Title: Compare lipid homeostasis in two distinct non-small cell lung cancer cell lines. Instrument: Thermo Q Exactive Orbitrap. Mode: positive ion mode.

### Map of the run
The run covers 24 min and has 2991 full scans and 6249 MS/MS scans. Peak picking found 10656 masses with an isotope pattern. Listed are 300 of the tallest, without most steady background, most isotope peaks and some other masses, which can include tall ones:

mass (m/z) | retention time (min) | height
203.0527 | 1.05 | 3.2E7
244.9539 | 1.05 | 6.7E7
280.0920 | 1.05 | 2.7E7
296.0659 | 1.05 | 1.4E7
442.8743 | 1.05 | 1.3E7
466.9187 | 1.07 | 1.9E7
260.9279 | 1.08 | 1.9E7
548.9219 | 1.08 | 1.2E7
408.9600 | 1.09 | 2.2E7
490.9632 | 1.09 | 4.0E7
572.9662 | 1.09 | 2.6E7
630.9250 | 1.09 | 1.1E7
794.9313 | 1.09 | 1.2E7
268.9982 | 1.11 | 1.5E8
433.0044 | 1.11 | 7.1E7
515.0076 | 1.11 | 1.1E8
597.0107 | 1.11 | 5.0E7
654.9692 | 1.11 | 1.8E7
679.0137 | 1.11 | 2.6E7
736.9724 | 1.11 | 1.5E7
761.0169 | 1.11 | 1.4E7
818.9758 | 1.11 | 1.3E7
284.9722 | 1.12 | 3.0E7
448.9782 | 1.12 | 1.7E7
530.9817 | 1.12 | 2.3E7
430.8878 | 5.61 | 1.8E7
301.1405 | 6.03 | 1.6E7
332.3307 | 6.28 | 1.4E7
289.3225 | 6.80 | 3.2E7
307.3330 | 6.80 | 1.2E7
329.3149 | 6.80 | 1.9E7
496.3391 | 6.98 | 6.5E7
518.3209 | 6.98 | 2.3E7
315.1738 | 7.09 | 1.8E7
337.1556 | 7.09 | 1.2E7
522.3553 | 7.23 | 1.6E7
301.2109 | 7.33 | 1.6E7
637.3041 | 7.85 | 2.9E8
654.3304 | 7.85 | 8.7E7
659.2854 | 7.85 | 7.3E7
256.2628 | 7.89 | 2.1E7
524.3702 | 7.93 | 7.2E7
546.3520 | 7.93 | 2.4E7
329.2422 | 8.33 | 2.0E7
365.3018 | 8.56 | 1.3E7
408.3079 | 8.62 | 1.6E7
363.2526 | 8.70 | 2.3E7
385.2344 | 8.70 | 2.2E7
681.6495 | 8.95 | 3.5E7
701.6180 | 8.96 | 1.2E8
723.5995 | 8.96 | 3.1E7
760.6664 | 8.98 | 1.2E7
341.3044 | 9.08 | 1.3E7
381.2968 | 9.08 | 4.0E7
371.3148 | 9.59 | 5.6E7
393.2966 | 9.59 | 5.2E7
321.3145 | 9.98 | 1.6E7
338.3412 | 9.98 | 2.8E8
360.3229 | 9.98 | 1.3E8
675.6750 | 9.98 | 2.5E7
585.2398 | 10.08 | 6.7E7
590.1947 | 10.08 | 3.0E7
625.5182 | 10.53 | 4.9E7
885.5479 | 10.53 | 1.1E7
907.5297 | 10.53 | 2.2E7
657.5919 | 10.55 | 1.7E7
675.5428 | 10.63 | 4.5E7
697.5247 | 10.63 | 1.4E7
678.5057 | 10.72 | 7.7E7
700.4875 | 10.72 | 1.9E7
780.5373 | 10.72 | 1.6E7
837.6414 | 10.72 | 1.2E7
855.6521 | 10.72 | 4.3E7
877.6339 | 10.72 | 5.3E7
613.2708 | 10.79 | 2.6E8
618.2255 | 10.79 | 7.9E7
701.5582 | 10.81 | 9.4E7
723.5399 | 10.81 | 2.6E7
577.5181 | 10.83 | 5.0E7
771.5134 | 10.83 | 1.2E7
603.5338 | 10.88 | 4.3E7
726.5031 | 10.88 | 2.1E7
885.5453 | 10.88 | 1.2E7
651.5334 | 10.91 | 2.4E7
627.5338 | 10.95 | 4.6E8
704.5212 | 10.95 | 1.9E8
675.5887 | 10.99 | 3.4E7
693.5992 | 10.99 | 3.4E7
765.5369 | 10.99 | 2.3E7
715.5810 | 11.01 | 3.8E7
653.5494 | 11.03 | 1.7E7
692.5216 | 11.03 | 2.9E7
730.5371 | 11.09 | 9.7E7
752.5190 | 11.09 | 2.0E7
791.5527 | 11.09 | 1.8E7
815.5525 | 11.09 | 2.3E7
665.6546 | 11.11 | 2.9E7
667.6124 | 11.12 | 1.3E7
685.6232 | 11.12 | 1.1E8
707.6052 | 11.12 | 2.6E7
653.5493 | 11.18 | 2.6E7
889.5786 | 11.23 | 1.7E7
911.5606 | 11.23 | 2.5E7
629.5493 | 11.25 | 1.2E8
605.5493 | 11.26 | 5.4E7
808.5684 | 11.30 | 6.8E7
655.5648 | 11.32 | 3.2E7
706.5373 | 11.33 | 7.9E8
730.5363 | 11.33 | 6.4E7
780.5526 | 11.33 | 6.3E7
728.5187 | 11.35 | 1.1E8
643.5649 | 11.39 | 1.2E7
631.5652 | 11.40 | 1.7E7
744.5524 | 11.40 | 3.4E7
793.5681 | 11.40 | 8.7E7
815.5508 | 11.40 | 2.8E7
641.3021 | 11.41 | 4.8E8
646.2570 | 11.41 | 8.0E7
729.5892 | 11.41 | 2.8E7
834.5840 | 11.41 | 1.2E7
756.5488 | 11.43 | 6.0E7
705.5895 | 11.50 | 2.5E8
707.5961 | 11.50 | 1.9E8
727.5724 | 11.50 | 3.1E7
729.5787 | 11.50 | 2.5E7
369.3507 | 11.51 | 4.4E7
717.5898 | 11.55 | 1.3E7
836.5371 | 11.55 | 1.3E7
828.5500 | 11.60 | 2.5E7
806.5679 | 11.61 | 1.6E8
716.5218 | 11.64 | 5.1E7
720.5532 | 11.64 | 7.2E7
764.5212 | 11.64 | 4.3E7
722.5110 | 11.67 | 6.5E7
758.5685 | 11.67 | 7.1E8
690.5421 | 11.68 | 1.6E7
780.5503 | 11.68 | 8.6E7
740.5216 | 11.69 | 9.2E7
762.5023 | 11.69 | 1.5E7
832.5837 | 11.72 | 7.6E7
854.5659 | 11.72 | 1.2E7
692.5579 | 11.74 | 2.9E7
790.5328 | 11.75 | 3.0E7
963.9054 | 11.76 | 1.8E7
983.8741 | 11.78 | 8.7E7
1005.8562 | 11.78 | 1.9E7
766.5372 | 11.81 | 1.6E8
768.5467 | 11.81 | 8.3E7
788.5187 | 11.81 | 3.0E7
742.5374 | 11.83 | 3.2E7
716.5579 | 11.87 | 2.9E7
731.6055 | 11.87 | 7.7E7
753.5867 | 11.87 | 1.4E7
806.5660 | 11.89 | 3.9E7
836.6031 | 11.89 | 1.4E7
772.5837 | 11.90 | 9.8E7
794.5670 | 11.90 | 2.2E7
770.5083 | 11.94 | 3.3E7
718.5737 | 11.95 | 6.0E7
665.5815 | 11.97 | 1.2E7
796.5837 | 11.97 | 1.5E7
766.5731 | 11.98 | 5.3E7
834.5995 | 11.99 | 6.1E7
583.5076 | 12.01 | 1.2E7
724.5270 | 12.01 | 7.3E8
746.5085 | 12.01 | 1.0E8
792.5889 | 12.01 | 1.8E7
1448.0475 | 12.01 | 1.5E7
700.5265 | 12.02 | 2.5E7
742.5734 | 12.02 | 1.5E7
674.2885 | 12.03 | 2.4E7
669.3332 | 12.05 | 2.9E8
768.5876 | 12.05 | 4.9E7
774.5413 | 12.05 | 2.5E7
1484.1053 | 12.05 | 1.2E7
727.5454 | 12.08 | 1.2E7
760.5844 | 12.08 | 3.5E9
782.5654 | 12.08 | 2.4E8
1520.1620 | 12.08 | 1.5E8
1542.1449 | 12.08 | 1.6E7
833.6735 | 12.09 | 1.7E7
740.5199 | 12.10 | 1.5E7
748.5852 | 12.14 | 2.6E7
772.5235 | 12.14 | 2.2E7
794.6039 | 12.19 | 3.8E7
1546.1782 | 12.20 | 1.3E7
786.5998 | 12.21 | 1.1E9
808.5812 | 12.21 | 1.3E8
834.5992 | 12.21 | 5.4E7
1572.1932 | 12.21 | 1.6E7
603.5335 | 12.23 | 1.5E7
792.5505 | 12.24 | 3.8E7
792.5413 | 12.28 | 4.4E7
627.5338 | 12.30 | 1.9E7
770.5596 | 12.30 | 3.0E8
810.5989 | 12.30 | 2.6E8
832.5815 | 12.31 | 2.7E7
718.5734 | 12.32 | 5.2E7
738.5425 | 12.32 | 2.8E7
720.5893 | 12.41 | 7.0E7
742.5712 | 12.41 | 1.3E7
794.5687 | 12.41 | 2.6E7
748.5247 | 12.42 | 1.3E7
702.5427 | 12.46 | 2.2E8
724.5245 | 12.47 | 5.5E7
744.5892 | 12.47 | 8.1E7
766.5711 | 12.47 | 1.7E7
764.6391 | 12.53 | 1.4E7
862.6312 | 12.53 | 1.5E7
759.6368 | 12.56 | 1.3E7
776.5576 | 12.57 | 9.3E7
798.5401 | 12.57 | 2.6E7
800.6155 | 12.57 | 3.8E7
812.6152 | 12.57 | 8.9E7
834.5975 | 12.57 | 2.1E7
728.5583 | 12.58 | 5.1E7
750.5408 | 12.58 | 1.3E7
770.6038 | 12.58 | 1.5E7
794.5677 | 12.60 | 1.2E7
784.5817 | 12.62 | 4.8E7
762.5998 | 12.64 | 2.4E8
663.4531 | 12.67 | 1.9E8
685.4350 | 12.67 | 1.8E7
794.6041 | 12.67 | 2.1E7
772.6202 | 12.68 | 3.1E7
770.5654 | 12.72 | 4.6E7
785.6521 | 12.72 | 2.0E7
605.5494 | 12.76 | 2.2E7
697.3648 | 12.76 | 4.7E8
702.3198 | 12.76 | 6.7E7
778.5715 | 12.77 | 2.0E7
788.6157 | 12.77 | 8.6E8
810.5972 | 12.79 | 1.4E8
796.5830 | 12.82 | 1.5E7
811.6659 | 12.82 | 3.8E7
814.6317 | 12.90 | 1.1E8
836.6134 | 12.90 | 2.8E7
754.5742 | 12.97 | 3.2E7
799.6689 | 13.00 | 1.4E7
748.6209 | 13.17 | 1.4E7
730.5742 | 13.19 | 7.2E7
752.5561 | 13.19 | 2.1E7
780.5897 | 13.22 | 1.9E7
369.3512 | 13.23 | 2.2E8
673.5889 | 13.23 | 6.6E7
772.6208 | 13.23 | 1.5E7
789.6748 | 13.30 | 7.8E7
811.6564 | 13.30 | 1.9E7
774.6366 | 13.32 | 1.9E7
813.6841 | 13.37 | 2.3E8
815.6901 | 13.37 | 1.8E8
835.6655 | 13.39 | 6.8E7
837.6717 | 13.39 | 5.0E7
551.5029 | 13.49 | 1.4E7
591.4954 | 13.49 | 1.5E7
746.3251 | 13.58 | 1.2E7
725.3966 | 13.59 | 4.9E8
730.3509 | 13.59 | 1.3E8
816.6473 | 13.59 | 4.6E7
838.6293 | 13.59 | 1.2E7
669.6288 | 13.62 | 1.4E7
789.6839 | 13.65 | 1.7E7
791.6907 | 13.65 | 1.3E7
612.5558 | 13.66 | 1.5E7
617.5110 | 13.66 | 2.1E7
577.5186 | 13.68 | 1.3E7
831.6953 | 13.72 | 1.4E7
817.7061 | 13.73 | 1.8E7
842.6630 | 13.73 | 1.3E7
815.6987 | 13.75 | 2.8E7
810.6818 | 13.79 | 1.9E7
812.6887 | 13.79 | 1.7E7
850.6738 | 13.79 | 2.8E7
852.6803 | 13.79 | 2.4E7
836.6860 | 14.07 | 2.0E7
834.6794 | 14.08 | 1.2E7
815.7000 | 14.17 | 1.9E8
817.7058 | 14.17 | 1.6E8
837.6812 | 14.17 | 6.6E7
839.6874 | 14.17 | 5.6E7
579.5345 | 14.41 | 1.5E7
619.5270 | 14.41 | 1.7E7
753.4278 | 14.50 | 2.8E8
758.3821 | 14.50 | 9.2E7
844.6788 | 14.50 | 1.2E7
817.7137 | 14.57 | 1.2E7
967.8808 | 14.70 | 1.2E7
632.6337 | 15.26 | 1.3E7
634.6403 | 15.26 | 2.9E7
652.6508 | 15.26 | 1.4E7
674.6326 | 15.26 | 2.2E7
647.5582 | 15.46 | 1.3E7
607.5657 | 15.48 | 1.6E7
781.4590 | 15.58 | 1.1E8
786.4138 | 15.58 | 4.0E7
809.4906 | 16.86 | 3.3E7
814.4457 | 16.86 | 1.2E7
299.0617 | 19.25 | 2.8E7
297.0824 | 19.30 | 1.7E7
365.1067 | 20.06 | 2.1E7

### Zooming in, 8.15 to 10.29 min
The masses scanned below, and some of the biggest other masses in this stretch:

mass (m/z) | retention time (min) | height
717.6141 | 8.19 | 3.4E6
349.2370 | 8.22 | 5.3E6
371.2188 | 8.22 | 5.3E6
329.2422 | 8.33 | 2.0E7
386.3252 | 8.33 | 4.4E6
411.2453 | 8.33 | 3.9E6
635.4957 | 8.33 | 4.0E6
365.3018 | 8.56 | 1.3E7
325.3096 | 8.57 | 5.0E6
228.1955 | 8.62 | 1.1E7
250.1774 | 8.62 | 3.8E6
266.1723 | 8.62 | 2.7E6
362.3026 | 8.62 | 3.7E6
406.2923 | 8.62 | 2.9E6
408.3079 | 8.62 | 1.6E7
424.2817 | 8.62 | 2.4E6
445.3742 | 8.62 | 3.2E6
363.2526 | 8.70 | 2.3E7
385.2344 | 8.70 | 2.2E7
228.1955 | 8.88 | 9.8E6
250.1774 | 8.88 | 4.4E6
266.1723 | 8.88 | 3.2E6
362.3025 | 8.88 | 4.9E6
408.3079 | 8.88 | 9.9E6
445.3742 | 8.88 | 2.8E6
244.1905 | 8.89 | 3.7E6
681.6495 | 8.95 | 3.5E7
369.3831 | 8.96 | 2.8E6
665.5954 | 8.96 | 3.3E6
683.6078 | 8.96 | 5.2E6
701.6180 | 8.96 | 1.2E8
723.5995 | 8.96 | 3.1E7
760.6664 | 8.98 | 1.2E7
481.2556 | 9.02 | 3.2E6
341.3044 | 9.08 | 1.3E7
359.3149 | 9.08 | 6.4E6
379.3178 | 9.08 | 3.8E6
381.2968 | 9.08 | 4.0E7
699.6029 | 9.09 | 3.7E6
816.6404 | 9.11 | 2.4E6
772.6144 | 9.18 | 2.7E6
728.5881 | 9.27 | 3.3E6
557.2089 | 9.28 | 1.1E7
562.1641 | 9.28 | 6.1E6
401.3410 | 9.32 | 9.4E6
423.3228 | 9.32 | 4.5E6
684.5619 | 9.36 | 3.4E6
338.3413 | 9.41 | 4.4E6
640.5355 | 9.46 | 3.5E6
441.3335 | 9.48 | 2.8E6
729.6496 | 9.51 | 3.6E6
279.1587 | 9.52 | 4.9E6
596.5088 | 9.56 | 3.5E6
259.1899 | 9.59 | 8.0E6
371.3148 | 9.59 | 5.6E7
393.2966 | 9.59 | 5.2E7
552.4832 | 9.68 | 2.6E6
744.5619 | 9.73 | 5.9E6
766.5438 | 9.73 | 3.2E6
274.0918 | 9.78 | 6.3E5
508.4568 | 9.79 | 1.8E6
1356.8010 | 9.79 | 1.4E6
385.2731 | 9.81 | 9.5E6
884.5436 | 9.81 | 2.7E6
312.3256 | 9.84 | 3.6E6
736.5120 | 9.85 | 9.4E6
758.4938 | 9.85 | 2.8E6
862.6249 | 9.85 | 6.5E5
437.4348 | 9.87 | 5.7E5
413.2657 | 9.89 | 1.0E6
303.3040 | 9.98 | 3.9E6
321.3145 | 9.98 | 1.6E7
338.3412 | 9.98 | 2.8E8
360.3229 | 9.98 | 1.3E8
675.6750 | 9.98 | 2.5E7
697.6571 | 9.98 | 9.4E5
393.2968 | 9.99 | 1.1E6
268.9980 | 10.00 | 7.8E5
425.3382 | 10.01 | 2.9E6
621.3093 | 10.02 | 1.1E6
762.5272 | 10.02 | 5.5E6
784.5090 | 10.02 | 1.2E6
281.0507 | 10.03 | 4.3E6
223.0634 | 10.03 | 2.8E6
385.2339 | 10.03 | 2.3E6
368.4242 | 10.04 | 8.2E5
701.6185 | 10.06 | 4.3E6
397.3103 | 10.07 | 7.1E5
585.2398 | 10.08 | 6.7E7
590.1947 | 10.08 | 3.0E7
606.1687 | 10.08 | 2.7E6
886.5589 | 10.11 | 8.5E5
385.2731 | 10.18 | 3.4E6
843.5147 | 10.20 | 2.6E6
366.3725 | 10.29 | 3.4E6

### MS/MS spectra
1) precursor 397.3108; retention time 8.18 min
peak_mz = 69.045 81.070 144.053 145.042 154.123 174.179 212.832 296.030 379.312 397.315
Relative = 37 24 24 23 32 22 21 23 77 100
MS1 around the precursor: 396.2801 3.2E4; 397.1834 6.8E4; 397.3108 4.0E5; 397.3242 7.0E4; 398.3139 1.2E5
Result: By mass alone: 154.123 C9H16NO+, 81.070 C6H9+, 69.045 C3H5N2+.

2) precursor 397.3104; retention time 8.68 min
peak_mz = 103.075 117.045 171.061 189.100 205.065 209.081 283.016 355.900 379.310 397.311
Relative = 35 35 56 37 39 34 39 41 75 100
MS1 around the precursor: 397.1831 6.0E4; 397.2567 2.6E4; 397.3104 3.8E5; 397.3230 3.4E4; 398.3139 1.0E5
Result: Ion formula probably C27H41O2+. Another ion of the same compound would help confirm this. Much of the strong signal is not assigned to this ion.

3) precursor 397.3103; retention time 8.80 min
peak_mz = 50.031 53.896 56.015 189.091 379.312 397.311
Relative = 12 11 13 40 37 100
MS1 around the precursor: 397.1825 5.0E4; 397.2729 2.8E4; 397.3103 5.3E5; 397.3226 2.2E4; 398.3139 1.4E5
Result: Ion formula probably C27H41O2+.

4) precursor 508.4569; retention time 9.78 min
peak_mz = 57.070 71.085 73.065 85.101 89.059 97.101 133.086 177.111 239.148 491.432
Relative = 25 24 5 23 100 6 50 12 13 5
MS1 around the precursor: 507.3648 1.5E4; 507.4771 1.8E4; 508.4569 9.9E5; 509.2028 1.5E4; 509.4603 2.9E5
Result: Likely formula C28H58O6 ([M+NH4]+, ion C28H62NO6+).
Chance of each structure for C28H58O6 [M+NH4]+:
  0.49 2-[2-[2-[2-(2-octadecoxyethoxy)ethoxy]ethoxy]ethoxy]ethanol, CCCCCCCCCCCCCCCCCCOCCOCCOCCOCCOCCO
  0.51 other
Peak assignments:
  57.070 C4H9+
  71.085 C5H11+
  73.065 C4H9O+
  85.101 C6H13+
  97.101 C7H13+
  239.148 C10H23O6+

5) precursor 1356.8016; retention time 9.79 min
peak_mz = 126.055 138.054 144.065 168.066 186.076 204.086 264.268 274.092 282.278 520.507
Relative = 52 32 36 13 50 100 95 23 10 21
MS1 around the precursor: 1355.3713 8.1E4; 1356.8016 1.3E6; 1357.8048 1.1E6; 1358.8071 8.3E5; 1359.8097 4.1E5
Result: Likely formula C65H117N3O26 ([M+H]+, ion C65H118N3O26+). Class: Sphingolipids.
Chance of each structure for C65H117N3O26 [M+H]+:
  0.48 GM2 d18:1/16:0, CCCCCCCCCCCCCC=CC(O)C(COC1OC(CO)C(OC2OC(CO)C(OC3OC(CO)C(O)C(O)C3NC(C)=O)C(OC3(C(=O)O)CC(O)C(NC(C)=O)C(C(O)C(O)CO)O3)C2O)C(O)C1O)NC(=O)CCCCCCCCCCCCCCC
  0.05 CCCCCCCCCCCCCC=CC(O)C(COC1OC(CO)C(OC2OC(CO)C(OC3OC(COC4(C(=O)O)CC(O)C(NC(C)=O)C(C(O)C(O)CO)O4)C(O)C(O)C3NC(C)=O)C(O)C2O)C(O)C1O)NC(=O)CCCCCCCCCCCCCCC
  0.47 other
Peak assignments:
  126.055 C6H8NO2+
  138.054 C7H8NO2+
  144.065 C6H10NO3+
  168.066 C8H10NO3+
  186.076 C8H12NO4+
  204.086 C8H14NO5+
  264.268 C18H34N+
  274.092 C11H16NO7+
  282.278 C18H36NO+

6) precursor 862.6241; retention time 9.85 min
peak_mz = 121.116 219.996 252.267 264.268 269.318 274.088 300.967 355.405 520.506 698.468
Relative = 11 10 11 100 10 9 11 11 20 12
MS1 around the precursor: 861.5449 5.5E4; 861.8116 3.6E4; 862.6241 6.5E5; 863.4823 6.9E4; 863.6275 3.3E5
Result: Probably Hex2Cer 34:1;O2, C46H87NO13, as [M+H]+.
Peak assignments:
  252.267 C17H34N+
  264.268 C18H34N+
  520.506 C34H66NO2+
  698.468 C34H68NO13+

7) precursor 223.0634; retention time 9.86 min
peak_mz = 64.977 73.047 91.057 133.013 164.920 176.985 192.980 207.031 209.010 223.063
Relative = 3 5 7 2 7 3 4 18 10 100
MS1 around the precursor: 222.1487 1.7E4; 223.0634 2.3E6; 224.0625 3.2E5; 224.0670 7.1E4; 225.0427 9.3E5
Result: Likely siloxane background ion.

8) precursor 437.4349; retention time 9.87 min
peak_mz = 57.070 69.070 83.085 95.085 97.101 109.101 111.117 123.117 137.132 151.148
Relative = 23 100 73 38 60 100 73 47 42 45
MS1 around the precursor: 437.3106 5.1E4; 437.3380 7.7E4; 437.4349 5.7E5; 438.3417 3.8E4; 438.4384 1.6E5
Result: The ion is C29H57O2+.
Peak assignments:
  57.070 C4H9+
  69.070 C5H9+
  83.085 C6H11+
  95.085 C7H11+
  97.101 C7H13+
  109.101 C8H13+
  111.117 C8H15+
  123.117 C9H15+
  137.132 C10H17+
  151.148 C11H19+

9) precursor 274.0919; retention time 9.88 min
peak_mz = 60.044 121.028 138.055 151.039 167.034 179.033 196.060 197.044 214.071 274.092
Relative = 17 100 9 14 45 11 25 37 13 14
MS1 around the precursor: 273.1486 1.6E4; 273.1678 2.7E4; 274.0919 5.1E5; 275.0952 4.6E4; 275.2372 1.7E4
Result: The ion is C11H16NO7+.
Peak assignments:
  60.044 C2H6NO+
  121.028 C7H5O2+
  138.055 C7H8NO2+
  151.039 C8H7O3+
  167.034 C8H7O4+
  179.033 C9H7O4+
  196.060 C9H10NO4+
  197.044 C9H9O5+
  214.071 C9H12NO5+
  274.092 precursor

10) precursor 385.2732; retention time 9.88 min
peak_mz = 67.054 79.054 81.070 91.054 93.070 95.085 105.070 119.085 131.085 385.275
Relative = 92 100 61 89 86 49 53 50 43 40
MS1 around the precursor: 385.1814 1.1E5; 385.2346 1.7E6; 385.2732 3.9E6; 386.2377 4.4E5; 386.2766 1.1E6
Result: The ion is C25H37O3+.
Peak assignments:
  67.054 C5H7+
  79.054 C6H7+
  81.070 C6H9+
  91.054 C7H7+
  93.070 C7H9+
  95.085 C7H11+
  105.070 C8H9+
  119.085 C9H11+
  131.085 C10H11+
  385.275 precursor

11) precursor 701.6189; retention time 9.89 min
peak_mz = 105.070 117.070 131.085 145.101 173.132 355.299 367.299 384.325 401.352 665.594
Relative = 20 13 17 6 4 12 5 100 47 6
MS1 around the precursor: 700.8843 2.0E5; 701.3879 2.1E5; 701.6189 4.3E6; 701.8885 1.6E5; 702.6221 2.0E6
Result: Ion formula probably C44H81N2O4+.
Chance of each structure for C44H80N2O4 [M+H]+:
  0.33 CCCCCCC(O)CCCCCCCCCCC(=O)NCc1cccc(CNC(=O)CCCCCCCCCCC(O)CCCCCC)c1
  0.67 other
Peak assignments:
  105.070 C8H9+
  117.070 C9H9+
  131.085 C10H11+
  145.101 C11H13+
  355.299 C25H39O+
  367.299 C26H39O+
  384.325 C26H42NO+
  401.352 C26H45N2O+

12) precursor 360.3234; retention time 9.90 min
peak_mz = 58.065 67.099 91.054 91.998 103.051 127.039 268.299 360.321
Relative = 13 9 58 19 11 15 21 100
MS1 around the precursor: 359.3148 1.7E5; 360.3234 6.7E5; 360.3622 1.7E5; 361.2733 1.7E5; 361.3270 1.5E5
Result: Tentatively the lipid FA 22:1 amide (C22H43NO, [M+Na]+). Another ion of the same compound would help confirm this.
Peak assignments:
  58.065 C3H8N+
  91.054 C7H7+
  268.299 C18H38N+
  360.321 precursor

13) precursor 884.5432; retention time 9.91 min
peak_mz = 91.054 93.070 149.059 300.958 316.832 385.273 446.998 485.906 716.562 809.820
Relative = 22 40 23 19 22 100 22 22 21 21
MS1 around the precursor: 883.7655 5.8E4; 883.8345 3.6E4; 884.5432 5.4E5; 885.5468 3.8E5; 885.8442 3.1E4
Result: Ion formula probably C50H79NO10P+.
Peak assignments:
  91.054 C7H7+
  93.070 C7H9+
  149.059 C9H9O2+
  385.273 C25H37O3+
  716.562 C47H74NO4+

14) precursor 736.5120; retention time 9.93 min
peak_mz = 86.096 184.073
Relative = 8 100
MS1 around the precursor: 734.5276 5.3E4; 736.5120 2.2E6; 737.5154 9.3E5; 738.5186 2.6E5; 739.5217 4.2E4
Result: Tentatively the lipid PC 30:1;O2 (C38H74NO10P, [M+H]+).
Peak assignments:
  86.096 C5H12N+
  184.073 C5H15NO4P+

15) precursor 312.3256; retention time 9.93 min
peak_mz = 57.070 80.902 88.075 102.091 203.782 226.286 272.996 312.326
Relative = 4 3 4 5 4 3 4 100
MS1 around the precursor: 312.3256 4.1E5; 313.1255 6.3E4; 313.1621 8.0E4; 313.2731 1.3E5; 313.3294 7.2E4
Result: Likely formula C20H41NO ([M+H]+, ion C20H42NO+).

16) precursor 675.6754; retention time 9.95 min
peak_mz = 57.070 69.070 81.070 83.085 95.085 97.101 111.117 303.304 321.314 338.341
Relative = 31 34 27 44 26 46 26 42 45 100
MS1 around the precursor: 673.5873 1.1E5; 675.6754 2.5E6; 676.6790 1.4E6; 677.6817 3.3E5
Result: Appears at about the same time as scan 12, and the two masses fit one molecule, C22H43NO, as [M+Na]+ there and [2M+H]+ here. So this ion is probably C44H87N2O2+.
Peak assignments:
  57.070 C4H9+
  69.070 C5H9+
  81.070 C6H9+
  83.085 C6H11+
  95.085 C7H11+
  97.101 C7H13+
  111.117 C8H15+
  303.304 C22H39+
  321.314 C22H41O+
  338.341 C22H44NO+

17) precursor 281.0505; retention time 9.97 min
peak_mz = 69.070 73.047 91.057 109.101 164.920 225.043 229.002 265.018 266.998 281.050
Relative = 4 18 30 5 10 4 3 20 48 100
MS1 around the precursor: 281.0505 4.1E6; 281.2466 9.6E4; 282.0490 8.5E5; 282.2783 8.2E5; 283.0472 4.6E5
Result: Likely siloxane background ion.

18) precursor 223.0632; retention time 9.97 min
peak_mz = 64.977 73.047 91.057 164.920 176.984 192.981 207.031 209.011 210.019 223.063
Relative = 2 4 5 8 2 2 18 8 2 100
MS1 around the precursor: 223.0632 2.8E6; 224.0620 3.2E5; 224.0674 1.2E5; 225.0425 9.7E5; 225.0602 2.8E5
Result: Likely siloxane background ion.

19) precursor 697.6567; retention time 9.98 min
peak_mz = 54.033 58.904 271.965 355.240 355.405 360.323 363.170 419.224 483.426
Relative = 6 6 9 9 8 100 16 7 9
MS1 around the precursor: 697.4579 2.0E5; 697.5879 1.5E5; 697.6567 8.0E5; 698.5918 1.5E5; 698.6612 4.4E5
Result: Appears at about the same time as scan 12, and together they fit one molecule, C22H43NO, as [M+Na]+ there and [2M+Na]+ here. That would make the ion C44H86N2NaO2+.
Peak assignments:
  54.033 C3H4N+
  355.405 C23H51N2+
  360.323 C22H43NNaO+
  483.426 C30H56N2NaO+

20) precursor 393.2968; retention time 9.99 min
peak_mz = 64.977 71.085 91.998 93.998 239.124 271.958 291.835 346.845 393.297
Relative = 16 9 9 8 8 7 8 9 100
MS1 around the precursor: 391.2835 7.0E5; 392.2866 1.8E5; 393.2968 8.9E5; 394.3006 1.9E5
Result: The ion is C22H42NaO4+. This scan alone may not settle the call.

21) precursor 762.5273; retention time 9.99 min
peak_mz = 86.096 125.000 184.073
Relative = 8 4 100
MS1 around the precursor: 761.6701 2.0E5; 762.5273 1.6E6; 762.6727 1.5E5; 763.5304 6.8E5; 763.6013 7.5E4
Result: Likely formula C40H76NO10P ([M+H]+, ion C40H77NO10P+).
Peak assignments:
  86.096 C5H12N+
  125.000 C2H6O4P+
  184.073 C5H15NO4P+

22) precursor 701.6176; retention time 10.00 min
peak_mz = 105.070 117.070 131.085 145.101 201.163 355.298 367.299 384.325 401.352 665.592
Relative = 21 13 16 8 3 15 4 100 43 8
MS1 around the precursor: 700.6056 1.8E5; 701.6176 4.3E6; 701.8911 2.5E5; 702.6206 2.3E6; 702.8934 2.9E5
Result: Ion formula probably C44H81N2O4+. Class: Fatty Acyls.
Chance of each structure for C44H80N2O4 [M+H]+:
  0.33 CCCCCCC(O)CCCCCCCCCCC(=O)NCc1cccc(CNC(=O)CCCCCCCCCCC(O)CCCCCC)c1
  0.67 other
Peak assignments:
  105.070 C8H9+
  117.070 C9H9+
  131.085 C10H11+
  145.101 C11H13+
  355.298 C25H39O+
  367.299 C26H39O+
  384.325 C26H42NO+
  401.352 C26H45N2O+

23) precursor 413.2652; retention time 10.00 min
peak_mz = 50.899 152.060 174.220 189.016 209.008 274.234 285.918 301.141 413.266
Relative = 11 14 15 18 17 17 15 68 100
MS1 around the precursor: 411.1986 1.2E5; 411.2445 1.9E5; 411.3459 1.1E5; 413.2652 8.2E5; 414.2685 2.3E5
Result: [M+Na]+ of C24H38O4; a weak lead is Dioctyl Phthalate, CCCCCCCCOC(=O)c1ccccc1C(=O)OCCCCCCCC or something close to it. Class: Benzene and substituted derivatives.
Peak assignments:
  189.016 C8H6NaO4+
  301.141 C16H22NaO4+
  413.266 precursor

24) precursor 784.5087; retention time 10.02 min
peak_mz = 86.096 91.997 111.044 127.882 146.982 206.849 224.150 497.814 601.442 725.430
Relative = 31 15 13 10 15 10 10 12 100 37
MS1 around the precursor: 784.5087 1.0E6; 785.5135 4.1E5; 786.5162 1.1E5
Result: Elutes with scan 21, and together they fit one molecule, C40H76NO10P, as [M+H]+ there and [M+Na]+ here. Probably PC 32:2;O2, C40H76NO10P, as [M+Na]+.
Peak assignments:
  86.096 C5H12N+
  91.997 CH2NO4+
  111.044 C6H7O2+
  146.982 C2H5NaO4P+

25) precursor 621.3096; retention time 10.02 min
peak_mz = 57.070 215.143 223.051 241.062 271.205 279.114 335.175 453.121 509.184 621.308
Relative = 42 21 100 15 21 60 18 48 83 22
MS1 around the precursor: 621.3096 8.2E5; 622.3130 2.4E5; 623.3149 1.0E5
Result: Likely formula C33H50O7P2 ([M+H]+, ion C33H51O7P2+).
Peak assignments:
  57.070 C4H9+
  215.143 C15H19O+
  223.051 C11H12O3P+
  241.062 C11H14O4P+
  271.205 C19H27O+
  279.114 C15H20O3P+
  335.175 C12H33O6P2+
  453.121 C21H27O7P2+
  509.184 C25H35O7P2+
  621.308 precursor

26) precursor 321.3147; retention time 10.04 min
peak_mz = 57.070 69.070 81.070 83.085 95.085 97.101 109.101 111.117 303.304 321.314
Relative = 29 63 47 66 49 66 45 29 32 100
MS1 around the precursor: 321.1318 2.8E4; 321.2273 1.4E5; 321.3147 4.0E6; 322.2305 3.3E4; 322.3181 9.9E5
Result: The ion is C22H41O+.
Peak assignments:
  57.070 C4H9+
  69.070 C5H9+
  81.070 C6H9+
  83.085 C6H11+
  95.085 C7H11+
  97.101 C7H13+
  109.101 C8H13+
  111.117 C8H15+
  303.304 C22H39+
  321.314 precursor

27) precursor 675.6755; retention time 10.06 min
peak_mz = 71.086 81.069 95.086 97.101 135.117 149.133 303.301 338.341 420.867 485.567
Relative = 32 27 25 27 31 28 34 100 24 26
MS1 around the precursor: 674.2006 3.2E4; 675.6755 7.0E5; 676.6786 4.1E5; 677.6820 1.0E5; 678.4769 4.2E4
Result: Comes out with scan 12, and the two masses fit one molecule, C22H43NO, as [M+Na]+ there and [2M+H]+ here. Tentatively the lipid FA 22:1 amide (C22H43NO, [2M+H]+). Another ion of the same compound would help confirm this.
Peak assignments:
  71.086 C5H11+
  81.069 C6H9+
  95.086 C7H11+
  97.101 C7H13+
  135.117 C10H15+
  149.133 C11H17+
  338.341 C22H44NO+

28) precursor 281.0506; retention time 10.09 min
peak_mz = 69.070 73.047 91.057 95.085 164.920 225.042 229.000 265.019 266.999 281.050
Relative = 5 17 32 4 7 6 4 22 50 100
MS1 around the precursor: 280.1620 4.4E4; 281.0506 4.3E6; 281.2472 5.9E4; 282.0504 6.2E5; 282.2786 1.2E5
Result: Likely siloxane background ion.

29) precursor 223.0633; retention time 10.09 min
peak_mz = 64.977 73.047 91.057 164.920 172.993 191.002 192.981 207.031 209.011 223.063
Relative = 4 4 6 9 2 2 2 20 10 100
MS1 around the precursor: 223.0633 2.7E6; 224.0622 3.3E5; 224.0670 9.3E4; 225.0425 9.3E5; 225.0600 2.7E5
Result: Likely siloxane background ion.

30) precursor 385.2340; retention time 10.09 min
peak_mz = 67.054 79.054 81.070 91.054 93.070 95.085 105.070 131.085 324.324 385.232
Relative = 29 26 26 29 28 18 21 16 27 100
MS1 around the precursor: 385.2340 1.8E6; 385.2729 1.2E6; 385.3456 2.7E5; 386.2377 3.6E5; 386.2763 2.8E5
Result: Likely formula C22H34O4 ([M+Na]+, ion C22H34NaO4+).
Peak assignments:
  67.054 C5H7+
  79.054 C6H7+
  81.070 C6H9+
  91.054 C7H7+
  93.070 C7H9+
  95.085 C7H11+
  105.070 C8H9+
  131.085 C10H11+
  385.232 precursor

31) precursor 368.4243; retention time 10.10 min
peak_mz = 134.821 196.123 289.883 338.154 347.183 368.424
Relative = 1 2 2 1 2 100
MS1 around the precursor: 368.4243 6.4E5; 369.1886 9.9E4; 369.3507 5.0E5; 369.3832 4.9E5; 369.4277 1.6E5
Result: Ion formula probably C25H54N+.

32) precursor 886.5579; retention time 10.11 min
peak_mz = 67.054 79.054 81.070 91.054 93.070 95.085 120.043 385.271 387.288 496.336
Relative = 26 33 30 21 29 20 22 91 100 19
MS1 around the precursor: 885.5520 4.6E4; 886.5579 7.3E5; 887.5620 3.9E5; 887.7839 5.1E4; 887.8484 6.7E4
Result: Likely formula C50H80NO10P ([M+H]+, ion C50H81NO10P+).
Peak assignments:
  67.054 C5H7+
  79.054 C6H7+
  81.070 C6H9+
  91.054 C7H7+
  93.070 C7H9+
  95.085 C7H11+
  120.043 C7H6NO+
  385.271 C18H42O6P+
  387.288 C25H39O3+

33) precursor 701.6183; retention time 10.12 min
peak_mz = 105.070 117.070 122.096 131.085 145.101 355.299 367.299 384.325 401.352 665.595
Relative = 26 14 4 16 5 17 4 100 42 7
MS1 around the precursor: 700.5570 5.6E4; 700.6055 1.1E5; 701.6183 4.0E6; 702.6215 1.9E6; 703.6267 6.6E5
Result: Ion formula probably C44H81N2O4+. Class: Fatty Acyls.
Chance of each structure for C44H80N2O4 [M+H]+:
  0.33 CCCCCCC(O)CCCCCCCCCCC(=O)NCc1cccc(CNC(=O)CCCCCCCCCCC(O)CCCCCC)c1
  0.67 other
Peak assignments:
  105.070 C8H9+
  117.070 C9H9+
  122.096 C8H12N+
  131.085 C10H11+
  145.101 C11H13+
  355.299 C25H39O+
  367.299 C26H39O+
  384.325 C26H42NO+
  401.352 C26H45N2O+
  665.595 C44H77N2O2+

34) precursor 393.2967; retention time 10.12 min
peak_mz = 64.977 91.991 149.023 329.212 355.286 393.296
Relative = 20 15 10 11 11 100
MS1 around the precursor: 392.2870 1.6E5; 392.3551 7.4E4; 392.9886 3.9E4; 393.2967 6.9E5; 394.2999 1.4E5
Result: The ion is C22H42NaO4+. Another ion of the same compound would help confirm this.

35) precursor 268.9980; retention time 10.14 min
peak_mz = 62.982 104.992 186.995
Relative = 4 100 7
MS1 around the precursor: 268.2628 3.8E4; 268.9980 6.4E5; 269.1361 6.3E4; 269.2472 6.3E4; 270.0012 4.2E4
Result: Likely salt cluster ion: C6H9O6Na4+.

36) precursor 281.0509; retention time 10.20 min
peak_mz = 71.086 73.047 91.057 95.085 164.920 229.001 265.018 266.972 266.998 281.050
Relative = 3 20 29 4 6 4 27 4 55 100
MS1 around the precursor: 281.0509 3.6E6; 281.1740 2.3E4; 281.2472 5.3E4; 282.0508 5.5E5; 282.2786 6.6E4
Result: Likely siloxane background ion.

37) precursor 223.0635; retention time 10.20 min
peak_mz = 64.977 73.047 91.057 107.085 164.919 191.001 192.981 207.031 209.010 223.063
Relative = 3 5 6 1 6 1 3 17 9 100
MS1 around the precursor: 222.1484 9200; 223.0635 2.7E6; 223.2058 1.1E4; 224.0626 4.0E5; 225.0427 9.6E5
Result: Likely siloxane background ion.

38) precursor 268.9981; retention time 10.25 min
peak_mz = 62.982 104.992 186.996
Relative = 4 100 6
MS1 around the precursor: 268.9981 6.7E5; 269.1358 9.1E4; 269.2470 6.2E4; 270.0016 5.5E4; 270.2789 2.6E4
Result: Likely salt cluster ion: C6H9O6Na4+.

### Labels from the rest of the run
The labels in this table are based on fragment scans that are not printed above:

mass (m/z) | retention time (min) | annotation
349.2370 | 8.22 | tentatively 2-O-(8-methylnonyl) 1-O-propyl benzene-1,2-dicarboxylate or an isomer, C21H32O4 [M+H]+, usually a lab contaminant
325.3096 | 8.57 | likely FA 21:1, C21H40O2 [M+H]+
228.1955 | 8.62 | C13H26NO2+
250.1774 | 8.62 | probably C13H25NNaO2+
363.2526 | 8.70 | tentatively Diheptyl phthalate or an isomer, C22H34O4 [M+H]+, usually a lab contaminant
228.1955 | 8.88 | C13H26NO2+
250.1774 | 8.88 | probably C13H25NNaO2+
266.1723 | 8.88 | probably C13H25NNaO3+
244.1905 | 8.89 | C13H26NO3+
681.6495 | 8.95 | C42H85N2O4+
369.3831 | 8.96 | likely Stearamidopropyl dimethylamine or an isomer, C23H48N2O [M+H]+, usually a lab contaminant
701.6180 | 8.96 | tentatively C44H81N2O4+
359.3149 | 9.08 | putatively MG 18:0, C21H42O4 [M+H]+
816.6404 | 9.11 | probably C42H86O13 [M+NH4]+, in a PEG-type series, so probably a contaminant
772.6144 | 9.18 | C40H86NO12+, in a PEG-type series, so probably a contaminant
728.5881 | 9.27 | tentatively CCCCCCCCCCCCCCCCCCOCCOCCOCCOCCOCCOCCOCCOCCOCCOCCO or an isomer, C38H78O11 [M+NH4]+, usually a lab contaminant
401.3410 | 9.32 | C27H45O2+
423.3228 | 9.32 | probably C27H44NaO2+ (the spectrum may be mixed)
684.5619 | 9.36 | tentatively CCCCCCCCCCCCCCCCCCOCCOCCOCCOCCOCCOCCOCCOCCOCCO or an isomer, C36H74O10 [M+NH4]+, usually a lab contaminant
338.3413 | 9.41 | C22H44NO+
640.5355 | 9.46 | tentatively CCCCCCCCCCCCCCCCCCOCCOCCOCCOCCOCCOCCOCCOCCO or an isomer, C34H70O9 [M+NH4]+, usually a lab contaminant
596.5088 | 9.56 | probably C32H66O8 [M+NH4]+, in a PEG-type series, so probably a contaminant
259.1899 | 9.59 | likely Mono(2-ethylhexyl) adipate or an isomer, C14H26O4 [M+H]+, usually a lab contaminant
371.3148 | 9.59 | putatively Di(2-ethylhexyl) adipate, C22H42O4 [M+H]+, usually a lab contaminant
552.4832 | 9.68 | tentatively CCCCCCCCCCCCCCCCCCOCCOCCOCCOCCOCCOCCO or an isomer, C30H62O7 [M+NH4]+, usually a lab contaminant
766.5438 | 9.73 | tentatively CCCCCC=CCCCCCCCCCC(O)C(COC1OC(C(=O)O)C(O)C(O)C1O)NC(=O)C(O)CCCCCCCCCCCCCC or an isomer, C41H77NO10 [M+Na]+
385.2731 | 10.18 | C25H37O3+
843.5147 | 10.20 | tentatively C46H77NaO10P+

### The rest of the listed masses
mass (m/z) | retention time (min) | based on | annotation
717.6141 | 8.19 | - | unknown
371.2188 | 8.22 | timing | probably [M+Na]+ of the molecule that gives 349.2370 (C21H32O4), usually a lab contaminant
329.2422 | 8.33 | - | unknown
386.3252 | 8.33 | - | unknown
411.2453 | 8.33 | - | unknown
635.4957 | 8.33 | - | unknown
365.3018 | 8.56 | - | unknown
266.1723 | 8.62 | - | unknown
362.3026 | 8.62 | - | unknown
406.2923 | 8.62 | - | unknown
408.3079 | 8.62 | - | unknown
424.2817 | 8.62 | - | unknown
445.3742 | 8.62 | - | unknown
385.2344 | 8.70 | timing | probably [M+Na]+ of the molecule that gives 363.2526 (tentatively Diheptyl phthalate or an isomer), usually a lab contaminant
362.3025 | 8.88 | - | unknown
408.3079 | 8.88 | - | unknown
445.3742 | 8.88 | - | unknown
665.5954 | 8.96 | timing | probably [M+H-2H2O]+ of the molecule that gives 701.6180 (tentatively C44H80N2O4)
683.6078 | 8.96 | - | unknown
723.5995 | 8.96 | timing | probably [M+Na]+ of the molecule that gives 701.6180 (tentatively C44H80N2O4)
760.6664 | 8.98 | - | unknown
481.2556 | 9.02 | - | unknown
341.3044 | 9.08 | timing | probably [M+H-H2O]+ of the molecule that gives 359.3149 (putatively MG 18:0)
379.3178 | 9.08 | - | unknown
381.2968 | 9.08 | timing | probably [M+Na]+ of the molecule that gives 359.3149 (putatively MG 18:0)
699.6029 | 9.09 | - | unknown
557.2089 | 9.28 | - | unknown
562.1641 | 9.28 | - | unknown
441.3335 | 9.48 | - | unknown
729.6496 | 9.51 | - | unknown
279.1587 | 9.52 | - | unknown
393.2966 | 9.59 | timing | probably [M+Na]+ of the molecule that gives 371.3148 (putatively Di(2-ethylhexyl) adipate), usually a lab contaminant
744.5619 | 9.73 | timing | probably [M+H]+ of the molecule that gives 766.5438 (C41H77NO10)
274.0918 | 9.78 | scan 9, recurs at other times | C11H16NO7+ (perhaps background, or a peak's tail)
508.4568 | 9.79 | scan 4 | probably C28H58O6 [M+NH4]+, in a PEG-type series, so probably a contaminant
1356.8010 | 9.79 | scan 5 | probably C65H117N3O26 [M+H]+
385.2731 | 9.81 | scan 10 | C25H37O3+
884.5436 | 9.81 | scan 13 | tentatively C50H79NO10P+
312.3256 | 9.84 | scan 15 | probably C20H41NO [M+H]+
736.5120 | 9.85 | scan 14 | tentatively PC 30:1;O2, C38H74NO10P [M+H]+
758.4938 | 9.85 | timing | probably [M+Na]+ of the molecule that gives 736.5120 (tentatively PC 30:1;O2)
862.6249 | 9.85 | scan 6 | likely Hex2Cer 34:1;O2, C46H87NO13 [M+H]+
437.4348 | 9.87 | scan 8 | C29H57O2+
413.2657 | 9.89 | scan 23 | tentatively Dioctyl Phthalate or an isomer, C24H38O4 [M+Na]+, usually a lab contaminant
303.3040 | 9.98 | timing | probably [M+H-H2O]+ of the molecule that gives 321.3145 (C22H40O)
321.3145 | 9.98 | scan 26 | C22H41O+, which with 303.3040 fits [M+H]+ of C22H40O
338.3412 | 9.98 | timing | probably [M+H]+ of the molecule that gives 360.3229 (tentatively FA 22:1 amide), usually a lab contaminant
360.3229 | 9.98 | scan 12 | tentatively FA 22:1 amide, C22H43NO [M+Na]+, usually a lab contaminant
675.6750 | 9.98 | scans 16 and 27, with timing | probably [2M+H]+ of the molecule that gives 360.3229 (tentatively FA 22:1 amide), usually a lab contaminant
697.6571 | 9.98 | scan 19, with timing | probably [2M+Na]+ of the molecule that gives 360.3229 (tentatively FA 22:1 amide), usually a lab contaminant
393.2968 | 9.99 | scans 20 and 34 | probably C22H42NaO4+
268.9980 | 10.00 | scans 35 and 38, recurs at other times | probably a salt cluster ion (perhaps background, or a peak's tail)
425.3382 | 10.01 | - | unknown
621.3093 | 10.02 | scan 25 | probably C33H50O7P2 [M+H]+
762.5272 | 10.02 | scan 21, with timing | probably [M+H]+ of the molecule that gives 784.5090 (likely PC 32:2;O2)
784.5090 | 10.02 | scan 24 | likely PC 32:2;O2, C40H76NO10P [M+Na]+
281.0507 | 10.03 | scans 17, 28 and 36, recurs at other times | probably a siloxane background ion (perhaps background, or a peak's tail)
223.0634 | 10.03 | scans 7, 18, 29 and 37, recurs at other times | probably a siloxane background ion (perhaps background, or a peak's tail)
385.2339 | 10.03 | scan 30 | probably C22H34O4 [M+Na]+
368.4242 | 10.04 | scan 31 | tentatively C25H54N+
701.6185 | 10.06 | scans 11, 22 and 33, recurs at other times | tentatively C44H81N2O4+ (perhaps background, or a peak's tail)
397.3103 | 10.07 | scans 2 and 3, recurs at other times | tentatively C27H41O2+ (the spectrum may be mixed) (perhaps background, or a peak's tail)
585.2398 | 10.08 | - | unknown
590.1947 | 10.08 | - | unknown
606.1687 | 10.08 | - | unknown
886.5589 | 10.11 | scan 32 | probably C50H80NO10P [M+H]+
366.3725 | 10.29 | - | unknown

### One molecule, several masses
- At 8.22 min, 2 masses probably come from one molecule, tentatively 2-O-(8-methylnonyl) 1-O-propyl benzene-1,2-dicarboxylate or an isomer (C21H32O4), usually a lab contaminant: 349.2370 [M+H]+ and 371.2188 [M+Na]+.
- At 8.70 min, 2 masses probably come from one molecule, tentatively Diheptyl phthalate or an isomer (C22H34O4), usually a lab contaminant: 363.2526 [M+H]+ and 385.2344 [M+Na]+.
- At 8.96 min, 3 masses probably come from one molecule, C44H80N2O4: 701.6180 [M+H]+, 723.5995 [M+Na]+ and 665.5954 [M+H-2H2O]+.
- At 9.08 min, 3 masses probably come from one molecule, putatively MG 18:0 (C21H42O4): 359.3149 [M+H]+, 381.2968 [M+Na]+ and 341.3044 [M+H-H2O]+.
- At 9.59 min, 2 masses probably come from one molecule, putatively Di(2-ethylhexyl) adipate (C22H42O4), usually a lab contaminant: 371.3148 [M+H]+ and 393.2966 [M+Na]+.
- At 9.73 min, 2 masses probably come from one molecule, tentatively CCCCCC=CCCCCCCCCCC(O)C(COC1OC(C(=O)O)C(O)C(O)C1O)NC(=O)C(O)CCCCCCCCCCCCCC or an isomer (C41H77NO10): 766.5438 [M+Na]+ and 744.5619 [M+H]+.
- At 9.85 min, 2 masses probably come from one molecule, tentatively PC 30:1;O2 (C38H74NO10P): 736.5120 [M+H]+ and 758.4938 [M+Na]+.
- At 9.98 min, 4 masses probably come from one molecule, tentatively FA 22:1 amide (C22H43NO), usually a lab contaminant: 360.3229 [M+Na]+, 338.3412 [M+H]+, 675.6750 [2M+H]+ and 697.6571 [2M+Na]+.
- At 9.98 min, 2 masses probably come from one molecule, C22H40O: 321.3145 [M+H]+ and 303.3040 [M+H-H2O]+.
- At 10.02 min, 2 masses probably come from one molecule, likely PC 32:2;O2 (C40H76NO10P): 784.5090 [M+Na]+ and 762.5272 [M+H]+.